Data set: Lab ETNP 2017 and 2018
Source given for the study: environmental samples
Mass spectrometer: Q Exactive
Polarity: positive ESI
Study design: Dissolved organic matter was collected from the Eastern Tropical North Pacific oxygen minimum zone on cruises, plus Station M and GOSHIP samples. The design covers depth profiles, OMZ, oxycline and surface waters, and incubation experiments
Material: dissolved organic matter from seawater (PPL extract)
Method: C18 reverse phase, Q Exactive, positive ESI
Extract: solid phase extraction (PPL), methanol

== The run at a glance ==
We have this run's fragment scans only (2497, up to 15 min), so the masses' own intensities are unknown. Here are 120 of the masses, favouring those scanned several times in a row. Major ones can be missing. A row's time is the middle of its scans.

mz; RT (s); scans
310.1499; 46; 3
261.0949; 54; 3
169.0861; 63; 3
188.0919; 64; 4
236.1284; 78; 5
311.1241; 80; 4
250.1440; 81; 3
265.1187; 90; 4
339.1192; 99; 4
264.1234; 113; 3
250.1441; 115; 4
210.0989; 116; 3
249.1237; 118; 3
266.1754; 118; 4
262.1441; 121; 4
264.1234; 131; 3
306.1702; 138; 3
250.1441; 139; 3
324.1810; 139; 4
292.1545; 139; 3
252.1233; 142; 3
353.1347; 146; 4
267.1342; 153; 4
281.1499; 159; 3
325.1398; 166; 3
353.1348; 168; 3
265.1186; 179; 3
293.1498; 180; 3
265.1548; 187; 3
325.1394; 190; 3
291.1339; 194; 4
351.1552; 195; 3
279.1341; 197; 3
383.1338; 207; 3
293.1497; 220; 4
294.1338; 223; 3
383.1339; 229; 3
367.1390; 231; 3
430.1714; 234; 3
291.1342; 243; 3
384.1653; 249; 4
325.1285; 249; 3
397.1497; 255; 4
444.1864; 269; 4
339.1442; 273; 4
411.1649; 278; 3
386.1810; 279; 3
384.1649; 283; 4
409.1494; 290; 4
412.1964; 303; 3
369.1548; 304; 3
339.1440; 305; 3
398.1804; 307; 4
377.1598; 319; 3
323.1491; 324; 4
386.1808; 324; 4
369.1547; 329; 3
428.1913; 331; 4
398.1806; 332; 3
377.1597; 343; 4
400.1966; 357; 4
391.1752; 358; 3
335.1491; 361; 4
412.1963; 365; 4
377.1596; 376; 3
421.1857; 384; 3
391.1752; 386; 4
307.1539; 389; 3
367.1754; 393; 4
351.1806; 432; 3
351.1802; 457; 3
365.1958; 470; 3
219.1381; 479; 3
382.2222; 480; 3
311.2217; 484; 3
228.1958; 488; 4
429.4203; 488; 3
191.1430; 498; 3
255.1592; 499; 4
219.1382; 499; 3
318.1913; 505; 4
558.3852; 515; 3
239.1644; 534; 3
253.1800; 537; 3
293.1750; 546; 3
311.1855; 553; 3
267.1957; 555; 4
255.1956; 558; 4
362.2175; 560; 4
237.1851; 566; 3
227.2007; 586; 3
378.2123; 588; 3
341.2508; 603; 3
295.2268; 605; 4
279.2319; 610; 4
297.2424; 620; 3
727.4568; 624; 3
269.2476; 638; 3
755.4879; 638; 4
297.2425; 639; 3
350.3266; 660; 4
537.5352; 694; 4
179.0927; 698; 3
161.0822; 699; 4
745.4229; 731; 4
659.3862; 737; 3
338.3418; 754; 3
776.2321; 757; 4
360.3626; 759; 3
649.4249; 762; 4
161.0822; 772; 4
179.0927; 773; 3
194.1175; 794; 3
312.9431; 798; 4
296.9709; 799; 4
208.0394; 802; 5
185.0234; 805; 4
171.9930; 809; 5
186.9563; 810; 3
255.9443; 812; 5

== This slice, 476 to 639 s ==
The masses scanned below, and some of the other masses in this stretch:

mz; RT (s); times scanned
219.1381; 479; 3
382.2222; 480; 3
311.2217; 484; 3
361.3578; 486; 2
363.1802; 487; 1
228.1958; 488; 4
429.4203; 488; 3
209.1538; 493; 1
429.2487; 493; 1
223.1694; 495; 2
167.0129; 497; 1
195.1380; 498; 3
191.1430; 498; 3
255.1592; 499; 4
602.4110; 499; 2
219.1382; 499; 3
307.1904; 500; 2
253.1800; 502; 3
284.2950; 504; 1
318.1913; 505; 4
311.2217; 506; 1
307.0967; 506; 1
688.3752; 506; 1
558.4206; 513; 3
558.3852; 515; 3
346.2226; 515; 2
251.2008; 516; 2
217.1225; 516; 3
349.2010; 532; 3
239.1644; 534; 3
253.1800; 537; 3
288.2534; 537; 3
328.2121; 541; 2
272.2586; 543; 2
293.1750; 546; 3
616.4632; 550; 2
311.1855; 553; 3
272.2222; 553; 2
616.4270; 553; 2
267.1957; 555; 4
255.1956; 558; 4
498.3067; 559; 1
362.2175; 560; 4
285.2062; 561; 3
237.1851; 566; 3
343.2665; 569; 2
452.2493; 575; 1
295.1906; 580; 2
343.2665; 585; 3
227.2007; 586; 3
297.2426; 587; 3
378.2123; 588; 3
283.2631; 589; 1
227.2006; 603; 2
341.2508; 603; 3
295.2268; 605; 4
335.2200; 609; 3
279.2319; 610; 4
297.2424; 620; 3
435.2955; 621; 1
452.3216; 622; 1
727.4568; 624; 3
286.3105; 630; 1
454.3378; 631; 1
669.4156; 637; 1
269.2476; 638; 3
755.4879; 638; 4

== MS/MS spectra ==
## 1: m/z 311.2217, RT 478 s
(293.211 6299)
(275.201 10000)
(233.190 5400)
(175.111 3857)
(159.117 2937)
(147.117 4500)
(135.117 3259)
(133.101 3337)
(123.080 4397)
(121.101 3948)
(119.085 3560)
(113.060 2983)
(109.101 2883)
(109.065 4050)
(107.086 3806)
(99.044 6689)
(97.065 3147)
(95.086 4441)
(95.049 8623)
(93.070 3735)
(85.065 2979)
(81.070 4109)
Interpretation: Composition C18H31O4+; not identified further.
Peaks: 293.211 C18H29O3+ (loss of H2O); 275.201 C18H27O2+ (loss of 2 H2O); 233.190 C16H25O+ (loss of C2H6O3); 159.117 C12H15+; 147.117 C11H15+; 135.117 C10H15+; 133.101 C10H13+; 119.085 C9H11+; 113.060 C6H9O2+; 109.101 C8H13+; 109.065 C7H9O+; 107.086 C8H11+; 99.044 C5H7O2+; 97.065 C6H9O+; 95.086 C7H11+; 95.049 C6H7O+; 93.070 C7H9+; 85.065 C5H9O+; 81.070 C6H9+

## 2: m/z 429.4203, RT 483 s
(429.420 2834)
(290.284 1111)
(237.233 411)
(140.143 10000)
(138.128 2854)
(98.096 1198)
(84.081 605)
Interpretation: Composition C29H53N2+; not identified further.
Peaks: 429.420 C29H53N2+ (precursor); 290.284 C20H36N+; 237.233 C15H29N2+; 140.143 C9H18N+; 138.128 C9H16N+; 98.096 C6H12N+; 84.081 C5H10N+

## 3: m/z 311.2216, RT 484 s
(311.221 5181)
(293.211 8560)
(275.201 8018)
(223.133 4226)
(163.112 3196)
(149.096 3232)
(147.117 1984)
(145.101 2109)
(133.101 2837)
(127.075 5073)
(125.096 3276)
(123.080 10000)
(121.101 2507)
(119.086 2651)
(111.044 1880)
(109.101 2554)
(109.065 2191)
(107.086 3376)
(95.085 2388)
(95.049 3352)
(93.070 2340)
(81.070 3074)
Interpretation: Composition C18H31O4+; not identified further.
Peaks: 311.221 C18H31O4+ (precursor); 293.211 C18H29O3+ (loss of H2O); 275.201 C18H27O2+ (loss of 2 H2O); 223.133 C13H19O3+ (loss of C5H12O); 163.112 C11H15O+; 149.096 C10H13O+; 147.117 C11H15+; 145.101 C11H13+; 133.101 C10H13+; 127.075 C7H11O2+; 125.096 C8H13O+; 119.086 C9H11+; 111.044 C6H7O2+; 109.101 C8H13+; 109.065 C7H9O+; 107.086 C8H11+; 95.085 C7H11+; 95.049 C6H7O+; 93.070 C7H9+; 81.070 C6H9+

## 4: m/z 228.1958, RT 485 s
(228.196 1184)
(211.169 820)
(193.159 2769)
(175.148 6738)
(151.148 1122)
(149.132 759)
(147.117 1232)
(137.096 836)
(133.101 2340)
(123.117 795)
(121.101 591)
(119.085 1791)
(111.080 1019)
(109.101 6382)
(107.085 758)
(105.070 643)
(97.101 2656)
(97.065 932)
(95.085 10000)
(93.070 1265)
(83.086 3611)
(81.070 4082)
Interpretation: Composition C13H26NO2+; not identified further. Likely class: Fatty Acyls.
Peaks: 228.196 C13H26NO2+ (precursor); 211.169 C13H23O2+ (loss of NH3); 193.159 C13H21O+ (loss of H2O + NH3); 175.148 C13H19+ (loss of 2 H2O + NH3); 151.148 C11H19+ (loss of C2H7NO2); 149.132 C11H17+; 147.117 C11H15+; 133.101 C10H13+; 123.117 C9H15+; 119.085 C9H11+; 111.080 C7H11O+; 109.101 C8H13+; 107.085 C8H11+; 105.070 C8H9+; 97.101 C7H13+; 97.065 C6H9O+; 95.085 C7H11+; 93.070 C7H9+; 83.086 C6H11+; 81.070 C6H9+

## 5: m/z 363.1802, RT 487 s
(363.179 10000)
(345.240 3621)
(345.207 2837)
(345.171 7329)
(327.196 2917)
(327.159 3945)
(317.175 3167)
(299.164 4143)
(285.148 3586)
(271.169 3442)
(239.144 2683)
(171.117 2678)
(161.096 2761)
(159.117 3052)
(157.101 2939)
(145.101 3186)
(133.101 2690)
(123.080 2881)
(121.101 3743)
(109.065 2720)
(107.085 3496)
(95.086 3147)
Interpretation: C20H27O6+; most likely C20H26O6 as [M+H]+. No structure assigned.
Peaks: 363.179 C20H27O6+ (precursor); 327.159 C20H23O4+ (loss of 2 H2O); 317.175 C19H25O4+ (loss of CH2O2); 299.164 C19H23O3+ (loss of CH2O2 + H2O); 285.148 C18H21O3+ (loss of C2H6O3); 271.169 C18H23O2+ (loss of C2H4O4); 239.144 C17H19O+; 171.117 C13H15+; 161.096 C11H13O+; 159.117 C12H15+; 157.101 C12H13+; 145.101 C11H13+; 133.101 C10H13+; 109.065 C7H9O+; 107.085 C8H11+; 95.086 C7H11+

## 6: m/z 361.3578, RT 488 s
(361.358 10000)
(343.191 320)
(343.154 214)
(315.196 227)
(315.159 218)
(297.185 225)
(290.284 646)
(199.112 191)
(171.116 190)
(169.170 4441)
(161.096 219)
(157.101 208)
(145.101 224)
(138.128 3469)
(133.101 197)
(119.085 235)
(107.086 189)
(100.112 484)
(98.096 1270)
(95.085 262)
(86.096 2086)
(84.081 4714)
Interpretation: Ranked ion formulas (unconfirmed): C24H45N2+, score 0.73. If C24H45N2+: assigned ions: 290.284 C20H36N+, 171.116 C13H15+, 169.170 C10H21N2+, 157.101 C12H13+, 145.101 C11H13+, 138.128 C9H16N+, 133.101 C10H13+, 119.085 C9H11+, 107.086 C8H11+, 100.112 C6H14N+, 98.096 C6H12N+, 95.085 C7H11+, 86.096 C5H12N+, 84.081 C5H10N+.

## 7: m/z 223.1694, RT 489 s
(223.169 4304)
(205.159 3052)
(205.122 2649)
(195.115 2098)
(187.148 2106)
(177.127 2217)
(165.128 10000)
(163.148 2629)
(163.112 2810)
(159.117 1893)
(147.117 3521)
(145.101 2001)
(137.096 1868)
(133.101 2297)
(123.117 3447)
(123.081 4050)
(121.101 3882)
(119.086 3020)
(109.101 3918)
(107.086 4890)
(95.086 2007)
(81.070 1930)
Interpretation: Composition C14H23O2+; not identified further.
Peaks: 223.169 C14H23O2+ (precursor); 205.159 C14H21O+ (loss of H2O); 187.148 C14H19+ (loss of 2 H2O); 177.127 C12H17O+ (loss of C2H6O); 165.128 C11H17O+ (loss of C3H6O); 163.148 C12H19+ (loss of C2H4O2); 163.112 C11H15O+ (loss of C3H8O); 159.117 C12H15+; 147.117 C11H15+ (loss of C3H8O2); 145.101 C11H13+; 137.096 C9H13O+ (loss of C5H10O); 133.101 C10H13+ (loss of C4H10O2); 123.117 C9H15+; 119.086 C9H11+; 109.101 C8H13+; 107.086 C8H11+; 95.086 C7H11+; 81.070 C6H9+

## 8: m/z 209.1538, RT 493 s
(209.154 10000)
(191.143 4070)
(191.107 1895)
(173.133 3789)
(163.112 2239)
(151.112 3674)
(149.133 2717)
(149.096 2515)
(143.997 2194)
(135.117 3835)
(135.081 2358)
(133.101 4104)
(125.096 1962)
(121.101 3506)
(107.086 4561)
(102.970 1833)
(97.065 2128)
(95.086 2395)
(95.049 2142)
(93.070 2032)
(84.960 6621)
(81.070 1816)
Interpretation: Composition C13H21O2+; not identified further.
Peaks: 209.154 C13H21O2+ (precursor); 191.143 C13H19O+ (loss of H2O); 173.133 C13H17+ (loss of 2 H2O); 163.112 C11H15O+ (loss of C2H6O); 151.112 C10H15O+ (loss of C3H6O); 149.133 C11H17+ (loss of C2H4O2); 149.096 C10H13O+ (loss of C3H8O); 135.117 C10H15+ (loss of C3H6O2); 135.081 C9H11O+ (loss of C4H10O); 133.101 C10H13+ (loss of C3H8O2); 125.096 C8H13O+ (loss of C5H8O); 107.086 C8H11+; 97.065 C6H9O+; 95.086 C7H11+; 95.049 C6H7O+; 93.070 C7H9+; 81.070 C6H9+

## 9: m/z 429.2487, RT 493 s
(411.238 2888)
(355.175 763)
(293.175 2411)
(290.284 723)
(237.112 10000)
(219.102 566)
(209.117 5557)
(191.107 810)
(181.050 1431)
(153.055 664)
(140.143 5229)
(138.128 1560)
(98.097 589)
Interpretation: C22H37O8+; most likely C22H36O8 as [M+H]+. No structure assigned.
Peaks: 411.238 C22H35O7+ (loss of H2O); 355.175 C18H27O7+ (loss of C4H10O); 293.175 C17H25O4+; 237.112 C13H17O4+; 219.102 C13H15O3+; 209.117 C12H17O3+; 191.107 C12H15O2+; 181.050 C9H9O4+; 153.055 C8H9O3+

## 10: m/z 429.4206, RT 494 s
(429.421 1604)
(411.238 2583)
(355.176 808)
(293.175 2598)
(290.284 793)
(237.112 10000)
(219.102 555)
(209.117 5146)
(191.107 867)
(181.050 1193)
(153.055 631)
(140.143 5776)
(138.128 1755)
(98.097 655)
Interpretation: Composition C29H53N2+; not identified further. A better scan would help confirm this. Much of the strong signal is not assigned to this ion.

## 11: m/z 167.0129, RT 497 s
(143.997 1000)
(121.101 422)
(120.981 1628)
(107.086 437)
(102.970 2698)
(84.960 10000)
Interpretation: Reads as inorganic or metal-containing ion.

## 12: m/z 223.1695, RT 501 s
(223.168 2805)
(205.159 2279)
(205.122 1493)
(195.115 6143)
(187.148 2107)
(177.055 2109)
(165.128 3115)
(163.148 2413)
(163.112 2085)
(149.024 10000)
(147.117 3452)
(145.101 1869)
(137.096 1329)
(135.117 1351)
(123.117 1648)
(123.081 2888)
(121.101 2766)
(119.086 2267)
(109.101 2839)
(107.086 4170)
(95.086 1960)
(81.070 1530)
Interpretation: Composition C14H23O2+; not identified further.
Peaks: 223.168 C14H23O2+ (precursor); 205.159 C14H21O+ (loss of H2O); 187.148 C14H19+ (loss of 2 H2O); 165.128 C11H17O+ (loss of C3H6O); 163.148 C12H19+ (loss of C2H4O2); 163.112 C11H15O+ (loss of C3H8O); 147.117 C11H15+ (loss of C3H8O2); 145.101 C11H13+; 137.096 C9H13O+ (loss of C5H10O); 135.117 C10H15+ (loss of C4H8O2); 123.117 C9H15+; 119.086 C9H11+; 109.101 C8H13+; 107.086 C8H11+; 95.086 C7H11+; 81.070 C6H9+

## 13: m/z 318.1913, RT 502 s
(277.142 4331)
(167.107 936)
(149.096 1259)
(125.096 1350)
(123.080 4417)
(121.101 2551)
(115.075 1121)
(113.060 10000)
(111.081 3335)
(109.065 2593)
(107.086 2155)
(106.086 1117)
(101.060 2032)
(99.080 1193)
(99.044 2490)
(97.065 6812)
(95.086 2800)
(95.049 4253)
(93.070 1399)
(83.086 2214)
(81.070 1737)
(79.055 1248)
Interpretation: C15H28NO6+; most likely C15H24O6 as [M+NH4]+. No structure assigned.
Peaks: 167.107 C10H15O2+; 149.096 C10H13O+; 125.096 C8H13O+; 115.075 C6H11O2+; 113.060 C6H9O2+; 111.081 C7H11O+; 109.065 C7H9O+; 107.086 C8H11+; 101.060 C5H9O2+; 99.080 C6H11O+; 99.044 C5H7O2+; 97.065 C6H9O+; 95.086 C7H11+; 95.049 C6H7O+; 93.070 C7H9+; 83.086 C6H11+; 81.070 C6H9+; 79.055 C6H7+

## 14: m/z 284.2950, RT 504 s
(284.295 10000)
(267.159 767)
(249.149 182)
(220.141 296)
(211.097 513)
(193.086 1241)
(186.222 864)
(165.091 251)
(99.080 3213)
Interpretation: C18H38NO+; most likely C18H37NO as [M+H]+. No structure assigned.
Peaks: 284.295 C18H38NO+ (precursor); 186.222 C12H28N+ (loss of C6H10O); 99.080 C6H11O+
Possible structures for C18H37NO [M+H]+ (probability): CCCCCCCCCCCCNCCCCC(C)=O (in silico) 0.15; something else 0.85

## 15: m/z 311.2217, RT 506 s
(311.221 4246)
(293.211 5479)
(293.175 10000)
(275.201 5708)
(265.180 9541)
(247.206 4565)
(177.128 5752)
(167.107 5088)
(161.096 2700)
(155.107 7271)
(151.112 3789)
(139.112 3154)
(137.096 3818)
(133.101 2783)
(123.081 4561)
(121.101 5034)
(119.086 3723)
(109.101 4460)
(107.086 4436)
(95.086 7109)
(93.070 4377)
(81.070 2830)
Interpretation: Composition C18H31O4+; not identified further.
Peaks: 311.221 C18H31O4+ (precursor); 293.211 C18H29O3+ (loss of H2O); 275.201 C18H27O2+ (loss of 2 H2O); 265.180 C16H25O3+ (loss of C2H6O); 247.206 C17H27O+ (loss of CH2O2 + H2O); 177.128 C12H17O+; 167.107 C10H15O2+; 161.096 C11H13O+; 155.107 C9H15O2+; 151.112 C10H15O+; 139.112 C9H15O+; 137.096 C9H13O+; 133.101 C10H13+; 119.086 C9H11+; 109.101 C8H13+; 107.086 C8H11+; 95.086 C7H11+; 93.070 C7H9+; 81.070 C6H9+

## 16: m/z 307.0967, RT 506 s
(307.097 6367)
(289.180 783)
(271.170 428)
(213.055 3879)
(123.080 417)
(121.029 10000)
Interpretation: Ranked ion formulas (unconfirmed): C19H15O4+, score 0.64. If C19H15O4+: peaks explained: 213.055 C13H9O3+, 121.029 C7H5O2+. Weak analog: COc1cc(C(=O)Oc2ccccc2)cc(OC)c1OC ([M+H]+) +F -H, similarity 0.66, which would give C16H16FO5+.

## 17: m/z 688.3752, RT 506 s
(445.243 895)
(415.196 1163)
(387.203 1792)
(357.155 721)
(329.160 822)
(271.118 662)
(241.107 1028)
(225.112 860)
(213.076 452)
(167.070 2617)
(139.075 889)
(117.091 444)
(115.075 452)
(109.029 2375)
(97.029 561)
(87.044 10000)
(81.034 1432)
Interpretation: Best ion formula, uncertain: C30H58NO16+.
Peaks: 357.155 C17H25O8+; 329.160 C16H25O7+; 271.118 C13H19O6+; 241.107 C12H17O5+; 225.112 C12H17O4+; 213.076 C10H13O5+; 167.070 C9H11O3+; 139.075 C8H11O2+; 117.091 C6H13O2+; 115.075 C6H11O2+; 109.029 C6H5O2+; 97.029 C5H5O2+; 87.044 C4H7O2+; 81.034 C5H5O+

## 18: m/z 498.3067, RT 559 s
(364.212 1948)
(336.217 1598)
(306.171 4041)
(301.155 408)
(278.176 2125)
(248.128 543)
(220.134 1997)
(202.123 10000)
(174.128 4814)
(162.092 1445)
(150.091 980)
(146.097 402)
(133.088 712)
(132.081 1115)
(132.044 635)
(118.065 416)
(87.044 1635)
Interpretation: Ranked ion formulas (unconfirmed): C26H44NO8+, score 0.80. If C26H44NO8+: assigned ions: 364.212 C20H30NO5+, 336.217 C19H30NO4+, 306.171 C17H24NO4+, 278.176 C16H24NO3+, 248.128 C14H18NO3+, 220.134 C13H18NO2+, 202.123 C13H16NO+, 174.128 C12H16N+, 162.092 C10H12NO+, 150.091 C9H12NO+, 146.097 C10H12N+, 132.081 C9H10N+, 132.044 C8H6NO+, 118.065 C8H8N+, 87.044 C4H7O2+.

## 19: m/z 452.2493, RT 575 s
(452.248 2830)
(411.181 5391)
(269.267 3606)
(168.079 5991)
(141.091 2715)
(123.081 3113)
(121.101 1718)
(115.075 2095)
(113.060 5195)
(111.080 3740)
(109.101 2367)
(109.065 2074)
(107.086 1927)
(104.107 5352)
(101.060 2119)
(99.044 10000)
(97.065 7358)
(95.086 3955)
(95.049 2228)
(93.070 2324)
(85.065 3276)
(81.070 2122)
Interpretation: Best ion formula, uncertain: C20H38NO10+.
Peaks: 452.248 C20H38NO10+ (precursor); 168.079 C9H12O3+•; 141.091 C8H13O2+; 115.075 C6H11O2+; 113.060 C6H9O2+; 111.080 C7H11O+; 109.101 C8H13+; 109.065 C7H9O+; 107.086 C8H11+; 101.060 C5H9O2+; 99.044 C5H7O2+; 97.065 C6H9O+; 95.086 C7H11+; 95.049 C6H7O+; 93.070 C7H9+; 85.065 C5H9O+; 81.070 C6H9+

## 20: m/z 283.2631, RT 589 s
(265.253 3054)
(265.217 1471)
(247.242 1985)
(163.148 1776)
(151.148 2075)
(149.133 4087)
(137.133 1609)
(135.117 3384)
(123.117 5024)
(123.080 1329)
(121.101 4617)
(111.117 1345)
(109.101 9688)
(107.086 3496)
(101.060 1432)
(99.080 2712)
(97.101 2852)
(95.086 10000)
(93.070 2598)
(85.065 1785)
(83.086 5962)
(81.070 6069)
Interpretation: C18H35O2+; most likely C18H34O2 as [M+H]+. No structure assigned. Likely class: Fatty Acyls.
Peaks: 265.253 C18H33O+ (loss of H2O); 247.242 C18H31+ (loss of 2 H2O); 151.148 C11H19+; 149.133 C11H17+; 137.133 C10H17+; 135.117 C10H15+; 123.117 C9H15+; 111.117 C8H15+; 109.101 C8H13+; 107.086 C8H11+; 101.060 C5H9O2+; 99.080 C6H11O+; 97.101 C7H13+; 95.086 C7H11+; 93.070 C7H9+; 85.065 C5H9O+; 83.086 C6H11+; 81.070 C6H9+

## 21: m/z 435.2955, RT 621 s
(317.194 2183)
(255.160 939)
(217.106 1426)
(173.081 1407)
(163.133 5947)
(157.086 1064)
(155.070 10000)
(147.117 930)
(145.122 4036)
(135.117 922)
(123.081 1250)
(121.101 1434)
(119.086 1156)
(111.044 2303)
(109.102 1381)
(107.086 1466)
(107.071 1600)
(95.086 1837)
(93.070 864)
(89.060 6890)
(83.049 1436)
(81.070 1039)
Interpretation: C22H43O8+; most likely C22H42O8 as [M+H]+. No structure assigned.
Peaks: 217.106 C10H17O5+; 173.081 C8H13O4+; 163.133 C8H19O3+; 157.086 C8H13O3+; 155.070 C8H11O3+; 147.117 C11H15+; 145.122 C8H17O2+; 135.117 C10H15+; 119.086 C9H11+; 111.044 C6H7O2+; 109.102 C8H13+; 107.086 C8H11+; 107.071 C4H11O3+; 95.086 C7H11+; 93.070 C7H9+; 89.060 C4H9O2+; 83.049 C5H7O+; 81.070 C6H9+
Possible structures for C22H42O8 [M+H]+ (probability): Bis[2-(2-butoxyethoxy)ethyl] hexandioate, CCCCOCCOCCOC(=O)CCCCC(=O)OCCOCCOCCCC 0.29; bis[2-[2-(2-methylpropoxy)ethoxy]ethyl] hexanedioate, CC(C)COCCOCCOC(=O)CCCCC(=O)OCCOCCOCC(C)C 0.03; bis[2-(2-butoxyethoxy)ethyl] 3-methylpentanedioate, CCCCOCCOCCOC(=O)CC(C)CC(=O)OCCOCCOCCCC 0.03; bis[2-(2-butoxyethoxy)ethyl] 2-propylpropanedioate, CCCCOCCOCCOC(=O)C(CCC)C(=O)OCCOCCOCCCC 0.03; something else 0.62

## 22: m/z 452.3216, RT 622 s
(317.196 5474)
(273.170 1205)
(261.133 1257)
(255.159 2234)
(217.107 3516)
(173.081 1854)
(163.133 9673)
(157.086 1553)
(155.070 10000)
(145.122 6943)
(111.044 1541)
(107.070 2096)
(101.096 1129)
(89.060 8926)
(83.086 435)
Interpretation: Appears at about the same time as scan 21, and together they fit one molecule, C22H42O8, as [M+H]+ there and [M+NH4]+ here. [M+NH4]+ of C22H42O8, probably Bis[2-(2-butoxyethoxy)ethyl] hexandioate, CCCCOCCOCCOC(=O)CCCCC(=O)OCCOCCOCCCC.
Peaks: 217.107 C10H17O5+; 173.081 C8H13O4+; 163.133 C8H19O3+; 157.086 C8H13O3+; 155.070 C8H11O3+; 145.122 C8H17O2+; 111.044 C6H7O2+; 107.070 C4H11O3+; 101.096 C6H13O+; 89.060 C4H9O2+; 83.086 C6H11+
Possible structures for C22H42O8 [M+NH4]+ (probability): Bis[2-(2-butoxyethoxy)ethyl] hexandioate, CCCCOCCOCCOC(=O)CCCCC(=O)OCCOCCOCCCC 0.71; bis[2-(2-butoxyethoxy)ethyl] 2-propylpropanedioate, CCCCOCCOCCOC(=O)C(CCC)C(=O)OCCOCCOCCCC 0.03; something else 0.26

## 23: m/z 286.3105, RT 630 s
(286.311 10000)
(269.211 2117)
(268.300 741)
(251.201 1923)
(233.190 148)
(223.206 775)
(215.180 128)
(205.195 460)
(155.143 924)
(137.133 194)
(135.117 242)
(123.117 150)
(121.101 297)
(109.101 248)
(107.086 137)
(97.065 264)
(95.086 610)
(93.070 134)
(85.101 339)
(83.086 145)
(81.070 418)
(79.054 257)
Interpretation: Composition C18H40NO+; not identified further. A better scan would help confirm this.

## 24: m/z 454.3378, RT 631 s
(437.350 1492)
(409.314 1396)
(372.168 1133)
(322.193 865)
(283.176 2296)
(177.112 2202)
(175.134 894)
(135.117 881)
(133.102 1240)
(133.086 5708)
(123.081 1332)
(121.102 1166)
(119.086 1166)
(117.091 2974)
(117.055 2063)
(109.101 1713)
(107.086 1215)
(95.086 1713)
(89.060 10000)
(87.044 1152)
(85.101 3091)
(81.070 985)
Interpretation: Best ion formula, uncertain: C22H48NO8+.
Peaks: 283.176 C12H27O7+; 177.112 C8H17O4+; 135.117 C10H15+; 133.102 C10H13+; 133.086 C6H13O3+; 119.086 C9H11+; 117.091 C6H13O2+; 117.055 C5H9O3+; 109.101 C8H13+; 107.086 C8H11+; 95.086 C7H11+; 89.060 C4H9O2+; 87.044 C4H7O2+; 85.101 C6H13+; 81.070 C6H9+

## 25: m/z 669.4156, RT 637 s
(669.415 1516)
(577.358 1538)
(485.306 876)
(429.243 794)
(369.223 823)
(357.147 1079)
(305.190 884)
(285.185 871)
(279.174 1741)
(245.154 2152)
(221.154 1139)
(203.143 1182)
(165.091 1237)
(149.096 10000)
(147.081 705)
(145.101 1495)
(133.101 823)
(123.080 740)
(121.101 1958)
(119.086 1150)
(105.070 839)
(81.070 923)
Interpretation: Low-mass fragments fit 149.096 C10H13O+, 145.101 C11H13+, 133.101 C10H13+, 119.086 C9H11+, 105.070 C8H9+, 81.070 C6H9+. Ranked ion formulas (unconfirmed): C31H61N2O13+, score 0.26.

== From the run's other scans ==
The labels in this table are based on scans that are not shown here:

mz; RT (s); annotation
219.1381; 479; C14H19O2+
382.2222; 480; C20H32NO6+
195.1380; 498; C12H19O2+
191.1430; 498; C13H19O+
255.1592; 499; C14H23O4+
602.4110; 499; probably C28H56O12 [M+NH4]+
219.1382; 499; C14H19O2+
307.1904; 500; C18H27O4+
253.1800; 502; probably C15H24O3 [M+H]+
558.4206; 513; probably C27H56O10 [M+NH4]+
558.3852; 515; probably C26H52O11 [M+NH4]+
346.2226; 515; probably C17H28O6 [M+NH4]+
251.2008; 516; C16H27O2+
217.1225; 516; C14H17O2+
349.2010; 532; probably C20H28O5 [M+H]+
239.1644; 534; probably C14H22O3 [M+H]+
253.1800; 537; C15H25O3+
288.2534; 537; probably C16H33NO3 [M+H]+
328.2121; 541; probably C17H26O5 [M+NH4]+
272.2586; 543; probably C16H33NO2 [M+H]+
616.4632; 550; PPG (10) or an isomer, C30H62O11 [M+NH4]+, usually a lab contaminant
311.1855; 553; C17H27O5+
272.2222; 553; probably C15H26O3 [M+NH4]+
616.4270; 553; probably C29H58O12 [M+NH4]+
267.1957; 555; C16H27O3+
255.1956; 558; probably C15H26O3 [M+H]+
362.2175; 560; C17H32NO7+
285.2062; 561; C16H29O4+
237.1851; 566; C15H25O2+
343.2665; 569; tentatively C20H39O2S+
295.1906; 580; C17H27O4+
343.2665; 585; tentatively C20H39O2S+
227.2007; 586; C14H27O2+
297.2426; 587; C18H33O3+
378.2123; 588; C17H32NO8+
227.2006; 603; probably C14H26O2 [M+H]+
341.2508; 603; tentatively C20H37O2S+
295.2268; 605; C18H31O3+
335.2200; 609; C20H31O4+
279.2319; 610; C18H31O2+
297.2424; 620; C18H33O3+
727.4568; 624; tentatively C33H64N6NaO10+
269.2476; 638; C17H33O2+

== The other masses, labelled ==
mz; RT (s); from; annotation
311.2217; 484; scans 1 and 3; C18H31O4+
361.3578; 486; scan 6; not assigned
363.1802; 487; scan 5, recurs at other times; probably C20H26O6 [M+H]+ (perhaps background, or a peak's tail)
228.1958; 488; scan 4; C13H26NO2+
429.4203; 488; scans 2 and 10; C29H53N2+
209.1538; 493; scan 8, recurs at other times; C13H21O2+ (perhaps background, or a peak's tail)
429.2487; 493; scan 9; probably C22H36O8 [M+H]+
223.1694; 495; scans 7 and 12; C14H23O2+
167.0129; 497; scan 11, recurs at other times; probably an inorganic or metal-containing ion (perhaps background, or a peak's tail)
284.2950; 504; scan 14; probably C18H37NO [M+H]+
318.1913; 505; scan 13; probably C15H24O6 [M+NH4]+
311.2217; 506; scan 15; C18H31O4+
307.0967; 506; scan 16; not assigned
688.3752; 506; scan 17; tentatively C30H58NO16+
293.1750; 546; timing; probably [M+H-H2O]+ of the molecule that gives 328.2121 (C17H26O5)
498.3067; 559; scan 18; not assigned
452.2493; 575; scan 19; tentatively C20H38NO10+
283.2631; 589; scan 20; probably C18H34O2 [M+H]+
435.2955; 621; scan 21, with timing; probably [M+H]+ of the molecule that gives 452.3216 (likely Bis[2-(2-butoxyethoxy)ethyl] hexandioate), usually a lab contaminant
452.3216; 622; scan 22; likely Bis[2-(2-butoxyethoxy)ethyl] hexandioate, C22H42O8 [M+NH4]+, usually a lab contaminant
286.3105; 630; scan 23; probably C18H40NO+
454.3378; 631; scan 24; tentatively C22H48NO8+
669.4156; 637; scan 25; not assigned
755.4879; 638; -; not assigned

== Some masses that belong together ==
- At 541 s, 2 masses probably come from one molecule, C17H26O5: 328.2121 [M+NH4]+ and 293.1750 [M+H-H2O]+.
- At 622 s, 2 masses probably come from one molecule, likely Bis[2-(2-butoxyethoxy)ethyl] hexandioate (C22H42O8), usually a lab contaminant: 452.3216 [M+NH4]+ and 435.2955 [M+H]+.